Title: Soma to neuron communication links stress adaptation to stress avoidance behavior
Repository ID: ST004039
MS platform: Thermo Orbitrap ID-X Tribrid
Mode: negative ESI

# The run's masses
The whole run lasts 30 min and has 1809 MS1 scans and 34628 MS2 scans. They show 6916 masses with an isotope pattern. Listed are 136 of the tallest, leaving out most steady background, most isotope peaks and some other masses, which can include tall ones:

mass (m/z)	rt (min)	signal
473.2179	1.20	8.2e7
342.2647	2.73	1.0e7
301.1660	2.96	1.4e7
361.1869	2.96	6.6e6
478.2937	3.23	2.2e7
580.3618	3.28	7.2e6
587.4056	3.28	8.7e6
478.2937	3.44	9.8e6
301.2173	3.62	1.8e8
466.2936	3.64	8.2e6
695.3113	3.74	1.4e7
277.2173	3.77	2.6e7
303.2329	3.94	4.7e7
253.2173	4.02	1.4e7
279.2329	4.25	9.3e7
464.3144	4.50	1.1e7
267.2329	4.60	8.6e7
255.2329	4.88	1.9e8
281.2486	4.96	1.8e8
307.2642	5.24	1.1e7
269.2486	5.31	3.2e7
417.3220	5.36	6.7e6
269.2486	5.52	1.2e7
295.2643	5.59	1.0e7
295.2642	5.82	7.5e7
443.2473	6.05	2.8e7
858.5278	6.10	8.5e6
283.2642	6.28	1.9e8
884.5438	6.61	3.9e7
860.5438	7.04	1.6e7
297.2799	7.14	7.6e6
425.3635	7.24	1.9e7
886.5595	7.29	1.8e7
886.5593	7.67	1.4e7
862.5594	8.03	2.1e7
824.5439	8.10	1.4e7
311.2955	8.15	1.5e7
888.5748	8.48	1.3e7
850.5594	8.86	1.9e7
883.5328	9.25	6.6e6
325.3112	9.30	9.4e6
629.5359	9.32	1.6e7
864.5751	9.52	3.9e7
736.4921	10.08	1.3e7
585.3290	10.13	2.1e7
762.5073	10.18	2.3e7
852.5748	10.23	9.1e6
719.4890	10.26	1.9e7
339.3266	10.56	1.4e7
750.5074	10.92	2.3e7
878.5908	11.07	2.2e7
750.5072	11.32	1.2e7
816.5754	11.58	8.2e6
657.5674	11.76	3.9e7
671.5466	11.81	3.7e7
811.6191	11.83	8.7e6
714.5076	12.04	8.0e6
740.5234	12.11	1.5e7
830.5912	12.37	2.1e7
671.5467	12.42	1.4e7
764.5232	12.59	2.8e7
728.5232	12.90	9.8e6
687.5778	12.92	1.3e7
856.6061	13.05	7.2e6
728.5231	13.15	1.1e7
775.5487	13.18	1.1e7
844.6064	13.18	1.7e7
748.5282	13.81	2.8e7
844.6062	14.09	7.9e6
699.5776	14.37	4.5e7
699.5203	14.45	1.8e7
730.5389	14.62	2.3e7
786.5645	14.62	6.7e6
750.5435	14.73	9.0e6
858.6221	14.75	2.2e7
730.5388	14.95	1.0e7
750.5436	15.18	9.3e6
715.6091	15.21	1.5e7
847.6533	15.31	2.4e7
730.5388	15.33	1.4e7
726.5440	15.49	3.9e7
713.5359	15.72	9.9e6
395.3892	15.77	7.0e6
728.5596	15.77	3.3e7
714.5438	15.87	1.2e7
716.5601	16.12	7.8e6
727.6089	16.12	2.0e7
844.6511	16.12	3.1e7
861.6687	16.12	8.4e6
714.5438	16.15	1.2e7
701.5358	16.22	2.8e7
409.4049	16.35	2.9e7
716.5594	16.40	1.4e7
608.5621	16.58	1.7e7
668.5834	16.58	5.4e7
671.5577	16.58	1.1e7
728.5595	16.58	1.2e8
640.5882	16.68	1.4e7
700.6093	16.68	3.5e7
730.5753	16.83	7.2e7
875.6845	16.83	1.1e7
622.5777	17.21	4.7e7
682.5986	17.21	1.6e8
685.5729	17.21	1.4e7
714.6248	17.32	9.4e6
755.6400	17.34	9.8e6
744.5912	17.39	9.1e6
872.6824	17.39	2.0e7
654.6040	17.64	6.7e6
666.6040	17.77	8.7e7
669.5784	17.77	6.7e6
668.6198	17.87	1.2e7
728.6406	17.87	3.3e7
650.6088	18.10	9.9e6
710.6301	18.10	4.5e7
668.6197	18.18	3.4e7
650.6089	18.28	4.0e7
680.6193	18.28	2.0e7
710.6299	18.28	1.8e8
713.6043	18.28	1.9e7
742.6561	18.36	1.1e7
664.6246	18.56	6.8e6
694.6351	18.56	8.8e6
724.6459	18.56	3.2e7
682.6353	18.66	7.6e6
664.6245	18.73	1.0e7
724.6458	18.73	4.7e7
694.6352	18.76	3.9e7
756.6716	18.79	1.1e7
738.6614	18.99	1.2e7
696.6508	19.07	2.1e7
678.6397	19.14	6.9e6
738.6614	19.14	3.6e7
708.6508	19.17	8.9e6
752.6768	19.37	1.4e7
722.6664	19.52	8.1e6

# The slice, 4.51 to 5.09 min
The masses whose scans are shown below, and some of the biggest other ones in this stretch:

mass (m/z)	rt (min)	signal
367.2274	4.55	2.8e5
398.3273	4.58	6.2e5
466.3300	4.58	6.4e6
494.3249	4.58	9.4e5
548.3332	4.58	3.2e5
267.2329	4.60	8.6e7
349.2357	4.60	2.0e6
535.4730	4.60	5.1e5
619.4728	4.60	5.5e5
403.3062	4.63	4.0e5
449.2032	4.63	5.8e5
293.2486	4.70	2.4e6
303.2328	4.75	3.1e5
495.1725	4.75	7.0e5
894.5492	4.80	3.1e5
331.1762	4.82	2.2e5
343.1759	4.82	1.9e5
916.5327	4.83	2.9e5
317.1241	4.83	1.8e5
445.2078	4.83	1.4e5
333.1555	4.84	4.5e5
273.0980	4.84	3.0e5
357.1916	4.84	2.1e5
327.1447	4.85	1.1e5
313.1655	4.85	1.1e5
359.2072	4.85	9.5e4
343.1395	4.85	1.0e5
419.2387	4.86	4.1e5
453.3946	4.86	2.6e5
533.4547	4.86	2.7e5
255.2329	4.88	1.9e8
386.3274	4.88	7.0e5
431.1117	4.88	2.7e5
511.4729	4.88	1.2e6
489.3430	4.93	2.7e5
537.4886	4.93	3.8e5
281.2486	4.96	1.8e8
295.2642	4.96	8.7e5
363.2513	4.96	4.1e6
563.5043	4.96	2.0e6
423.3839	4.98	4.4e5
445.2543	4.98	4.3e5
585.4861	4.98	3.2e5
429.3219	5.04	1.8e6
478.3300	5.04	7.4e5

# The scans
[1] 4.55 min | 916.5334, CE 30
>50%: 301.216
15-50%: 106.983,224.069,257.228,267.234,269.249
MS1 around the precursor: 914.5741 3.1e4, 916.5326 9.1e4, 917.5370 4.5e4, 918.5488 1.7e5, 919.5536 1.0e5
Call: Best ion formula, uncertain: C48H80NNaO12P-. This ion alone may not settle the call.

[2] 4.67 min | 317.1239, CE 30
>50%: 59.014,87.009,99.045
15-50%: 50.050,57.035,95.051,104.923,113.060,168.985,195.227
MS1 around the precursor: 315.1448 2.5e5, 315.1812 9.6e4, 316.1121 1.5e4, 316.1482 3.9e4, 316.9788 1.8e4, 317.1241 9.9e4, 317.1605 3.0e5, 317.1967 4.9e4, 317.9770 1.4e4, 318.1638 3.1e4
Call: Best ion formula, uncertain: C14H21O8-. The spectrum may be mixed.
Peak formulas, by exact mass: 113.060 C6H9O2-; 99.045 C5H7O2-; 95.051 C6H7O-; 87.009 C3H3O3-; 59.014 C2H3O2-; 57.035 C3H5O-

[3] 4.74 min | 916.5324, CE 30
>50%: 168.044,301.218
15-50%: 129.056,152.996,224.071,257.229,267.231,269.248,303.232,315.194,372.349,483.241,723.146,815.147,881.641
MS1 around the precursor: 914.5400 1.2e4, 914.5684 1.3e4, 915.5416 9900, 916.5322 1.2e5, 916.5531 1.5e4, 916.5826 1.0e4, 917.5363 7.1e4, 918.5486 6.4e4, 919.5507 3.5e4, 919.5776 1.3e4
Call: Best ion formula, uncertain: C48H80NNaO12P-. This ion alone may not settle the call.
Peak formulas, by exact mass: 372.349 C22H46NO3-; 303.232 C20H31O2-; 301.218 C20H29O2-; 269.248 C17H33O2-; 267.231 C15H32NaO2-; 224.071 C14H10NO2-; 129.056 C6H9O3-

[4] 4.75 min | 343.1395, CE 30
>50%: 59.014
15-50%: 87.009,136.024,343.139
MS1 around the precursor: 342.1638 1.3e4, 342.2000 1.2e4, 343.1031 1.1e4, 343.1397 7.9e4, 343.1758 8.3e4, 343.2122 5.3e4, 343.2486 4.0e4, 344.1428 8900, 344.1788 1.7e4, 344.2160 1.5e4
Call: Composition C16H23O8-; not identified further. A better scan would help confirm this. The spectrum may be mixed.
Peak formulas, by exact mass: 343.139 C16H23O8- precursor; 87.009 C3H3O3-; 59.014 C2H3O2-

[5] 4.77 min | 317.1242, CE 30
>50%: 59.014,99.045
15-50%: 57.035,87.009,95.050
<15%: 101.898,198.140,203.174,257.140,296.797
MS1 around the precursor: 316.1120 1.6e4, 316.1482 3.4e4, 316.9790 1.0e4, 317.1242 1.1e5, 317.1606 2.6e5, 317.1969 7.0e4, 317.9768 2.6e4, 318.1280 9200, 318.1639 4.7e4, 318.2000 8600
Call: Best ion formula, uncertain: C14H21O8-. The spectrum may be mixed.
Peak formulas, by exact mass: 99.045 C5H7O2-; 95.050 C6H7O-; 87.009 C3H3O3-; 59.014 C2H3O2-; 57.035 C3H5O-

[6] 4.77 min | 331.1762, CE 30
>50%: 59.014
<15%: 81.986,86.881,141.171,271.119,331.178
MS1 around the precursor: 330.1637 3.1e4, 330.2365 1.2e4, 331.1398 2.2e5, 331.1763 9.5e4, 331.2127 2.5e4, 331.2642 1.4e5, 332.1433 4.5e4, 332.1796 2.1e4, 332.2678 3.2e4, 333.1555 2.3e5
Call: Composition C16H27O7-; not identified further. A better scan would help confirm this. The spectrum may be mixed.
Peak formulas, by exact mass: 331.178 C16H27O7- precursor; 271.119 C13H19O6- loss of C3H8O; 59.014 C2H3O2-

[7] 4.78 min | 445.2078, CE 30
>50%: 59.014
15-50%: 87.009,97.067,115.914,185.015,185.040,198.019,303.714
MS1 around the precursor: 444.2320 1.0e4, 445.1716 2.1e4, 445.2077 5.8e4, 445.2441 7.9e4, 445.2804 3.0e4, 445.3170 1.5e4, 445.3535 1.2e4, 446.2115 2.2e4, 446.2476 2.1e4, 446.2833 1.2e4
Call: Best ion formula, uncertain: C21H33O10-. A better scan would help confirm this. The spectrum may be mixed.
Peak formulas, by exact mass: 97.067 C6H9O-; 87.009 C3H3O3-; 59.014 C2H3O2-

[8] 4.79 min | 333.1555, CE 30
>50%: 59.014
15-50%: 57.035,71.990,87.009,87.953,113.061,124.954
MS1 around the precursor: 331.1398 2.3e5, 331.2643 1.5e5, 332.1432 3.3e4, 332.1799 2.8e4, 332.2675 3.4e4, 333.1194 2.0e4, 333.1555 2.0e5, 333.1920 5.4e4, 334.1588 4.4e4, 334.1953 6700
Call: Best ion formula, uncertain: C15H25O8-.
Peak formulas, by exact mass: 113.061 C6H9O2-; 87.009 C3H3O3-; 59.014 C2H3O2-; 57.035 C3H5O-

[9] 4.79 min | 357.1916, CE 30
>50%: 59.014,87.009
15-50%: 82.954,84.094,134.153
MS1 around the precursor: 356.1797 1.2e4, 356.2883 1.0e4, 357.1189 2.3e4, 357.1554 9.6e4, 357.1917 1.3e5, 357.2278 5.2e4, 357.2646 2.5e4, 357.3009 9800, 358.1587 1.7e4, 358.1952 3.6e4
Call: Best ion formula, uncertain: C18H29O7-. The spectrum may be mixed.
Peak formulas, by exact mass: 87.009 C3H3O3-; 59.014 C2H3O2-

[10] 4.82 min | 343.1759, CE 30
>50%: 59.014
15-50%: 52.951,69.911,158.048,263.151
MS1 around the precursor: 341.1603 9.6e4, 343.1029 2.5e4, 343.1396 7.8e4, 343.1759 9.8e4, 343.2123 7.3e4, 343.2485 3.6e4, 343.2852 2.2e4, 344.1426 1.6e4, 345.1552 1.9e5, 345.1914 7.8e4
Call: Composition C17H27O7-; not identified further.
Peak formulas, by exact mass: 263.151 C12H23O6- loss of C5H4O; 59.014 C2H3O2-

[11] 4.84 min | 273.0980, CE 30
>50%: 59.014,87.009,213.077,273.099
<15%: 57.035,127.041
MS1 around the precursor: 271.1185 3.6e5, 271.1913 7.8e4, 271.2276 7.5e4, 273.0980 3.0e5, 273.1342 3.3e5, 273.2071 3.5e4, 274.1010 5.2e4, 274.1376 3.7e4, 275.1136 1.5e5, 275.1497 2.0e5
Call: Composition C12H17O7-; not identified further.
Peak formulas, by exact mass: 273.099 C12H17O7- precursor; 213.077 C10H13O5- loss of C2H4O2; 127.041 C6H7O3-; 87.009 C3H3O3-; 59.014 C2H3O2-; 57.035 C3H5O-

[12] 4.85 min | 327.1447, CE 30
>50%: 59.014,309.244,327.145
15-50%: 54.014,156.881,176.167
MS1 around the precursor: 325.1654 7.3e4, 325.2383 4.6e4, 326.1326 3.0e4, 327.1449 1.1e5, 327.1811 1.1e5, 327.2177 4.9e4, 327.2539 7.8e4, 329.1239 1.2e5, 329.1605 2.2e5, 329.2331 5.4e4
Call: Best ion formula, uncertain: C16H23O7-. A better scan would help confirm this. The spectrum may be mixed.

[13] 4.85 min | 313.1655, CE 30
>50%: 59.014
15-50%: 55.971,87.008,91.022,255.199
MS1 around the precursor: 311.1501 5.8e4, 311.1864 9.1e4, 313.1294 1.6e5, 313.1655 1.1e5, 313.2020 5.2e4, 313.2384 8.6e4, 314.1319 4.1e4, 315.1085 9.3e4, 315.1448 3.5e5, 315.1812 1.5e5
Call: Composition C16H25O6-; not identified further. A better scan would help confirm this. The spectrum may be mixed.
Peak formulas, by exact mass: 87.008 C3H3O3-; 59.014 C2H3O2-
Ranked candidates for C15H24O4 [M+HCOO]-: CC1CCC2C(C)COC3OC4(C)CCC1C32OO4, p=0.15; not listed, p=0.85

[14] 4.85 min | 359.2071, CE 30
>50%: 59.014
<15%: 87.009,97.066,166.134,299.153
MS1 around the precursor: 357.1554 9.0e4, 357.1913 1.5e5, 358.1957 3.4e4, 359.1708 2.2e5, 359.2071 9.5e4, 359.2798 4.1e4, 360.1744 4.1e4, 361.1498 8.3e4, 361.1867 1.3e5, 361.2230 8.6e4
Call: Composition C18H31O7-; not identified further.
Peak formulas, by exact mass: 97.066 C6H9O-; 87.009 C3H3O3-; 59.014 C2H3O2-

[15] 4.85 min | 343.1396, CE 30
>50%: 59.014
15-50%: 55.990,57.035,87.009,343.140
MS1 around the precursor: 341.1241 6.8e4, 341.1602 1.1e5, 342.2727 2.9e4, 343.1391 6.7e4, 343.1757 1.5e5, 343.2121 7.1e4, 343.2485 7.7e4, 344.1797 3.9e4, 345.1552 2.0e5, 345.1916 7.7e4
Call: Composition C16H23O8-; not identified further.
Peak formulas, by exact mass: 343.140 C16H23O8- precursor; 87.009 C3H3O3-; 59.014 C2H3O2-; 57.035 C3H5O-

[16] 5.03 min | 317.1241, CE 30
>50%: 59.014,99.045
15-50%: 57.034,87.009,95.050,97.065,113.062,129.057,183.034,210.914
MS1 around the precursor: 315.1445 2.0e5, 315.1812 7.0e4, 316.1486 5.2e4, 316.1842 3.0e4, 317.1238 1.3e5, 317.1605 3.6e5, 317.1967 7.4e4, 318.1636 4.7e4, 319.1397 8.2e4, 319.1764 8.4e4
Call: Best ion formula, uncertain: C14H21O8-. The spectrum may be mixed.
Peak formulas, by exact mass: 129.057 C6H9O3-; 113.062 C6H9O2-; 99.045 C5H7O2-; 97.065 C6H9O-; 95.050 C6H7O-; 87.009 C3H3O3-; 59.014 C2H3O2-; 57.034 C3H5O-

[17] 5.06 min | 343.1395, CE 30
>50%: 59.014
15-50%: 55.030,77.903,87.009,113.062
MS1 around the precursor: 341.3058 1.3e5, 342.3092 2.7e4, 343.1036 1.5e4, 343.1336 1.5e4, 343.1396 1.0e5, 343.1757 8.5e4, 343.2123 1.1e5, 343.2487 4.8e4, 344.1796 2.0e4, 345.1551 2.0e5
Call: Composition C16H23O8-; not identified further.
Peak formulas, by exact mass: 113.062 C6H9O2-; 87.009 C3H3O3-; 59.014 C2H3O2-

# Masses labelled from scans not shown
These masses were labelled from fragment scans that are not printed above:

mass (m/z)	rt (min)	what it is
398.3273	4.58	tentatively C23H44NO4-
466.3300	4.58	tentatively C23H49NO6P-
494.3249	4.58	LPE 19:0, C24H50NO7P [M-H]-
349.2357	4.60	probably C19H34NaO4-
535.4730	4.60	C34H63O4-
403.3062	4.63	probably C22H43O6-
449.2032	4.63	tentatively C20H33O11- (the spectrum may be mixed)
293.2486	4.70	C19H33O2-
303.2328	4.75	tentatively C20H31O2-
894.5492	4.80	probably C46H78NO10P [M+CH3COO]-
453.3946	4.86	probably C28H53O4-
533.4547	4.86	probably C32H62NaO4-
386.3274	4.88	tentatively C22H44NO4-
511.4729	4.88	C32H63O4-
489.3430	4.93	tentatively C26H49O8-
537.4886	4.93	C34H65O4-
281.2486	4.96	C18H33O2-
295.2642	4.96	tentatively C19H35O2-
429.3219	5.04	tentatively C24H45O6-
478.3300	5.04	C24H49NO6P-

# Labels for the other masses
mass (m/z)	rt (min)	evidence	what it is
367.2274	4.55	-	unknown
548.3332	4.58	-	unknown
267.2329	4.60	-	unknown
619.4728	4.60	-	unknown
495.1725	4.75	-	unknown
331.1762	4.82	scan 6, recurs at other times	probably C16H27O7- (the spectrum may be mixed) (perhaps background, or a peak's tail)
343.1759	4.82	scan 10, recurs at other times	C17H27O7- (perhaps background, or a peak's tail)
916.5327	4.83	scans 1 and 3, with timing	probably [M-H+CH3COONa]- of the molecule that gives 894.5492 (C46H78NO10P)
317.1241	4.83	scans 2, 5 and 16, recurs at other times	tentatively C14H21O8- (the spectrum may be mixed) (perhaps background, or a peak's tail)
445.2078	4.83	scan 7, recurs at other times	tentatively C21H33O10- (the spectrum may be mixed) (perhaps background, or a peak's tail)
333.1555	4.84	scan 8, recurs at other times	tentatively C15H25O8- (perhaps background, or a peak's tail)
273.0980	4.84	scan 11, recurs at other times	C12H17O7- (perhaps background, or a peak's tail)
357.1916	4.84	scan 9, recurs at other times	tentatively C18H29O7- (the spectrum may be mixed) (perhaps background, or a peak's tail)
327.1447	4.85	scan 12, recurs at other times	tentatively C16H23O7- (the spectrum may be mixed) (perhaps background, or a peak's tail)
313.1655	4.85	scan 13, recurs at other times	probably C16H25O6- (the spectrum may be mixed) (perhaps background, or a peak's tail)
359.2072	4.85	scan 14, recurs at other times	C18H31O7- (perhaps background, or a peak's tail)
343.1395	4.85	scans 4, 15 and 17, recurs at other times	probably C16H23O8- (the spectrum may be mixed) (perhaps background, or a peak's tail)
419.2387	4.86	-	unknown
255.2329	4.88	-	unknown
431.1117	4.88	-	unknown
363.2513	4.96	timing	probably [M-H+CH3COONa]- of the molecule that gives 281.2486 (C18H34O2)
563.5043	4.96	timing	probably [2M-H]- of the molecule that gives 281.2486 (C18H34O2)
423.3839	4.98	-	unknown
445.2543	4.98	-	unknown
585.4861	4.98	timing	probably [2M+Na-2H]- of the molecule that gives 281.2486 (C18H34O2)

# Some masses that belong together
- At 4.80 min, 2 masses probably come from one molecule, C46H78NO10P: 894.5492 [M+CH3COO]- and 916.5327 [M-H+CH3COONa]-.
- At 4.96 min, 4 masses probably come from one molecule, C18H34O2: 281.2486 [M-H]-, 363.2513 [M-H+CH3COONa]-, 563.5043 [2M-H]- and 585.4861 [2M+Na-2H]-.